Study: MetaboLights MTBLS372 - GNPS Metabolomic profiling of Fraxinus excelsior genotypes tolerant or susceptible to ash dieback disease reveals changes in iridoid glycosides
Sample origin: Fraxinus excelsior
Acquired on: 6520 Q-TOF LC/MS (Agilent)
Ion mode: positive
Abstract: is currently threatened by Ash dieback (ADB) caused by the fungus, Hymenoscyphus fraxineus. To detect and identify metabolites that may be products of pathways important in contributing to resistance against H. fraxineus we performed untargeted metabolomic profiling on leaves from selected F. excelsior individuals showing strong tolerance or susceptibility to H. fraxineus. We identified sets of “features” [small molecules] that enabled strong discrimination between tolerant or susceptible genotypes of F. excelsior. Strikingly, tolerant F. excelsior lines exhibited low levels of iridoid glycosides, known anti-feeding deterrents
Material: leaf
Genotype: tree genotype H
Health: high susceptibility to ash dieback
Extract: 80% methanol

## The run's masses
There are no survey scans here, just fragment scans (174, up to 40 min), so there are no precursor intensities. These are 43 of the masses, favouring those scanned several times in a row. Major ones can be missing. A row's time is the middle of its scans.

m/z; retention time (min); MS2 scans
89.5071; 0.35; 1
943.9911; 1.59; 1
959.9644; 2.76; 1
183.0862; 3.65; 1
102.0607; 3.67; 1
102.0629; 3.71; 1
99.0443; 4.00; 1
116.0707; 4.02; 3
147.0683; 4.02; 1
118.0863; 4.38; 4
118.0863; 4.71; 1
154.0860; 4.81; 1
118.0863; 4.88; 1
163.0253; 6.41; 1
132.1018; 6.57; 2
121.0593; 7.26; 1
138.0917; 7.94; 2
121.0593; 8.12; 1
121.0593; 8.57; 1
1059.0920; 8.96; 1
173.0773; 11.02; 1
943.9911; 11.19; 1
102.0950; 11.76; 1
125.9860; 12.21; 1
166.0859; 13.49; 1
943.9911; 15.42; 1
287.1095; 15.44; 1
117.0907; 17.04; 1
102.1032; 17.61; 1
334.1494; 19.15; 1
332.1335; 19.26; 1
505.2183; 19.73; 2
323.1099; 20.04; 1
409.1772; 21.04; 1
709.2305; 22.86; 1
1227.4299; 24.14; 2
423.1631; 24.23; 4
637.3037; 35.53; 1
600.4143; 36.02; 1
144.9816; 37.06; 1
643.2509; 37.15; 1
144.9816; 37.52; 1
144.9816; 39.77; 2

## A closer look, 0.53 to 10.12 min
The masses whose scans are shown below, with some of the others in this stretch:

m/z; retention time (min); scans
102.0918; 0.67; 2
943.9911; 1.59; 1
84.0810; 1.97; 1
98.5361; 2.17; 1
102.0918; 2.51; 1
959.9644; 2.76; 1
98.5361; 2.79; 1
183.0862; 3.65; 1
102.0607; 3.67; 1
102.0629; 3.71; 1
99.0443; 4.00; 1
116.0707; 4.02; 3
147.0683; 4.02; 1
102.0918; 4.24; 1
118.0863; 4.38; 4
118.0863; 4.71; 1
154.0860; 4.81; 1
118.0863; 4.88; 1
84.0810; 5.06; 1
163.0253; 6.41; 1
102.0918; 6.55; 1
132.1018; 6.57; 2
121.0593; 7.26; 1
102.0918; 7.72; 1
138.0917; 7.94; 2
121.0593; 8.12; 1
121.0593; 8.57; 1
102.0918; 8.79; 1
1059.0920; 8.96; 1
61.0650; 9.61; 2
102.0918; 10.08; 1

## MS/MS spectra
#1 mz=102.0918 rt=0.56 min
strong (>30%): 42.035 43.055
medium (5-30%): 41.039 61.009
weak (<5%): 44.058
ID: Best ion formula, uncertain: C5H12NO+.
Fragment ions: 43.055 C3H7+ (C2H5NO lost); 42.035 C2H4N+ (C3H8O lost); 41.039 C3H5+ (C2H7NO lost)

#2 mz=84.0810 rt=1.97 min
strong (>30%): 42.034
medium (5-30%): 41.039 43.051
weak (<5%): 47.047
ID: C5H10N+; most likely C5H9N as [M+H]+. No structure assigned. Class: Organonitrogen compounds.
Ranked candidates for C5H9N [M+H]+: Isovaleronitrile, CC(C)CC#N 16%; other 84%
Fragment ions: 42.034 C2H4N+ (C3H6 lost); 41.039 C3H5+ (C2H5N lost)

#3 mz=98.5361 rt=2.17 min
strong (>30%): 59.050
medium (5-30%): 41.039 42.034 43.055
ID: No formula scored well. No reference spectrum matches.

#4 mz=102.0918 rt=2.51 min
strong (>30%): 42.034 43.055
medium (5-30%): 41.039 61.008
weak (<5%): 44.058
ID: Best ion formula, uncertain: C5H12NO+.
Fragment ions: 43.055 C3H7+ (C2H5NO lost); 42.034 C2H4N+ (C3H8O lost); 41.039 C3H5+ (C2H7NO lost)

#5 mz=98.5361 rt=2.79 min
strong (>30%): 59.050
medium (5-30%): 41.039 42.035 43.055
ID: No formula scored well. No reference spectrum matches.

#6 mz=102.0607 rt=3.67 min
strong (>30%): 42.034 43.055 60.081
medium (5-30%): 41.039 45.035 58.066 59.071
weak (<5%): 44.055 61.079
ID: No formula scored well. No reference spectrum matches.

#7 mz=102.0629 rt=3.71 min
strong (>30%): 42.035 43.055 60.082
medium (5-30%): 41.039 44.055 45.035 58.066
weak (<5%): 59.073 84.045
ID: No formula scored well. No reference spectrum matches.

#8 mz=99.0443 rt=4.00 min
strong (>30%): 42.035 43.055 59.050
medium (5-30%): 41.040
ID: Best ion formula, uncertain: C5H7O2+. Another ion of the same compound would help confirm this.
Fragment ions: 41.040 C3H5+ (C2H2O2 lost)

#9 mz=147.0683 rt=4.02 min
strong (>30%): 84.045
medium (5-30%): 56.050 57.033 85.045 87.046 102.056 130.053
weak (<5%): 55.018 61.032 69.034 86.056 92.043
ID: Fragments with one fitting formula: 56.050 C3H6N+. No formula scored well. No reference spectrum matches.

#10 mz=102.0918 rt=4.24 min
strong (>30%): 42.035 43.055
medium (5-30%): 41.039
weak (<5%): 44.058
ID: Best ion formula, uncertain: C5H12NO+.
Fragment ions: 43.055 C3H7+ (C2H5NO lost); 42.035 C2H4N+ (C3H8O lost); 41.039 C3H5+ (C2H7NO lost)

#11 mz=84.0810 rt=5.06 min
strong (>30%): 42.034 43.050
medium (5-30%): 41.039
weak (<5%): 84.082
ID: C5H10N+; most likely C5H9N as [M+H]+. No structure assigned. Class: Organonitrogen compounds.
Ranked candidates for C5H9N [M+H]+: Isovaleronitrile, CC(C)CC#N 20%; other 80%
Fragment ions: 84.082 C5H10N+ (precursor); 42.034 C2H4N+ (C3H6 lost); 41.039 C3H5+ (C2H5N lost)

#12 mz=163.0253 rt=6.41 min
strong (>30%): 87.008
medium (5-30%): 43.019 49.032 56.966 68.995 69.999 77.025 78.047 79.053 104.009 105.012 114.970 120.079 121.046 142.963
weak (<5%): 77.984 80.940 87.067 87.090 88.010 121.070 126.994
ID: Mass differences fit C3H2O3 to 77.025. Fragments with one fitting formula: 87.008 C3H3O3+. No formula scored well. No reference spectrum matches.

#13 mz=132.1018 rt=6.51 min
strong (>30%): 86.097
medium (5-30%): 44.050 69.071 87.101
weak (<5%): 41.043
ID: Best ion formula, uncertain: C6H14NO2+. This spectrum alone may not be enough to confirm it.

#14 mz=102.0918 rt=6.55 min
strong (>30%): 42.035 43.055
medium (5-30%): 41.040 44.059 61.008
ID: Best ion formula, uncertain: C5H12NO+.
Fragment ions: 43.055 C3H7+ (C2H5NO lost); 42.035 C2H4N+ (C3H8O lost)

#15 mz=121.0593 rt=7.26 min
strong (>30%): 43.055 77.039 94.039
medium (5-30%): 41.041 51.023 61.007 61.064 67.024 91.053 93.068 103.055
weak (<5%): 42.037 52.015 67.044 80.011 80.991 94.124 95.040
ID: No formula scored well. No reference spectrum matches.

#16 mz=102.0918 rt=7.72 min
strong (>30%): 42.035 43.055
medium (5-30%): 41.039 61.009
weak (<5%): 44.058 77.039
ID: Best ion formula, uncertain: C5H12NO+. Another ion of the same compound would help confirm this.

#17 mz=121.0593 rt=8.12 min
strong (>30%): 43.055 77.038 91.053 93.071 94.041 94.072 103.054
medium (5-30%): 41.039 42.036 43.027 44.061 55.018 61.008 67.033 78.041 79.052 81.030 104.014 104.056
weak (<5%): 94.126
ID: No formula scored well. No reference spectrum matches.

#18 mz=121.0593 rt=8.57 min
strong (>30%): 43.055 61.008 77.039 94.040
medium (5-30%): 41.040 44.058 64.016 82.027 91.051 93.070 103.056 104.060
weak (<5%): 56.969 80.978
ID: No formula scored well. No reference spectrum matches.

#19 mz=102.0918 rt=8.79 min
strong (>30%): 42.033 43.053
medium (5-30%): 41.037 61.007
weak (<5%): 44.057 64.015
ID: Best ion formula, uncertain: C5H12NO+.
Fragment ions: 43.053 C3H7+ (C2H5NO lost); 42.033 C2H4N+ (C3H8O lost); 41.037 C3H5+ (C2H7NO lost)

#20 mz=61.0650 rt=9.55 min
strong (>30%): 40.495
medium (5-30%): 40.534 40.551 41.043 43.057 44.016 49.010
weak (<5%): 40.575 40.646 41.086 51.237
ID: Best ion formula, uncertain: C3H9O+. Much of the strong signal is not assigned to this ion.

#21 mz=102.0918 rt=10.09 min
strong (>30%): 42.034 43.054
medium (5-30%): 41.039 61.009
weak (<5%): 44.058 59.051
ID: Best ion formula, uncertain: C5H12NO+.
Fragment ions: 43.054 C3H7+ (C2H5NO lost); 42.034 C2H4N+ (C3H8O lost); 41.039 C3H5+ (C2H7NO lost)

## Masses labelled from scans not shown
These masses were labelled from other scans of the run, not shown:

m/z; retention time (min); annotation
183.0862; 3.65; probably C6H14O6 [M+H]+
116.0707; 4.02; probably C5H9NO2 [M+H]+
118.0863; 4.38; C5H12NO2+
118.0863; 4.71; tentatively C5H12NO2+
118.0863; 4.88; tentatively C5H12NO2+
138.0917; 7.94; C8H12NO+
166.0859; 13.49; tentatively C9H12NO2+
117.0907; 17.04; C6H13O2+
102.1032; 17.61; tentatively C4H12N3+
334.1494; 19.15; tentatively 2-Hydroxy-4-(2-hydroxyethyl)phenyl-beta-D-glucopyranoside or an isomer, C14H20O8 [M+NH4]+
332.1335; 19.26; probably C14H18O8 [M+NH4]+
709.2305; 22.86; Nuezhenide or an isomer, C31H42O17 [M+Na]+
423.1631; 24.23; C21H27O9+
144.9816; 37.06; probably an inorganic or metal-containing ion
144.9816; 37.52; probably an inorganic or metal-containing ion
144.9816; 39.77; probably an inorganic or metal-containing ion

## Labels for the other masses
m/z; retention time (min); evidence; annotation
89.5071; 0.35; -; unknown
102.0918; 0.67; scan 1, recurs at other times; tentatively C5H12NO+ (perhaps background, or a peak's tail)
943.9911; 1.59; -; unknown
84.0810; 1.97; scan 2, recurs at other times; probably C5H9N [M+H]+ (perhaps background, or a peak's tail)
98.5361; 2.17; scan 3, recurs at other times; unknown (perhaps background, or a peak's tail)
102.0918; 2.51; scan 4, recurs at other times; tentatively C5H12NO+ (perhaps background, or a peak's tail)
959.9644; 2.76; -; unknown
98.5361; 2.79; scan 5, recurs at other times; unknown (perhaps background, or a peak's tail)
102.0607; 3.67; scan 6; unknown
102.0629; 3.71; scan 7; unknown
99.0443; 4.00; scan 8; tentatively C5H7O2+
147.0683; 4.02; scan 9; unknown
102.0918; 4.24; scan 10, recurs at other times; tentatively C5H12NO+ (perhaps background, or a peak's tail)
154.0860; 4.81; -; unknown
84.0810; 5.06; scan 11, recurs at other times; probably C5H9N [M+H]+ (perhaps background, or a peak's tail)
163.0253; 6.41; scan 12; unknown
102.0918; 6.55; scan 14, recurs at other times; tentatively C5H12NO+ (perhaps background, or a peak's tail)
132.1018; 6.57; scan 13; tentatively C6H14NO2+
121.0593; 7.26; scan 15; unknown
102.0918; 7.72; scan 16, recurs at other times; tentatively C5H12NO+ (perhaps background, or a peak's tail)
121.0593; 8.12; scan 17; unknown
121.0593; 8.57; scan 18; unknown
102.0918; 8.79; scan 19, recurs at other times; tentatively C5H12NO+ (perhaps background, or a peak's tail)
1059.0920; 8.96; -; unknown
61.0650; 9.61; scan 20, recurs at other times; tentatively C3H9O+ (the spectrum may be mixed) (perhaps background, or a peak's tail)
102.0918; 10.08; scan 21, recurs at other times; tentatively C5H12NO+ (perhaps background, or a peak's tail)
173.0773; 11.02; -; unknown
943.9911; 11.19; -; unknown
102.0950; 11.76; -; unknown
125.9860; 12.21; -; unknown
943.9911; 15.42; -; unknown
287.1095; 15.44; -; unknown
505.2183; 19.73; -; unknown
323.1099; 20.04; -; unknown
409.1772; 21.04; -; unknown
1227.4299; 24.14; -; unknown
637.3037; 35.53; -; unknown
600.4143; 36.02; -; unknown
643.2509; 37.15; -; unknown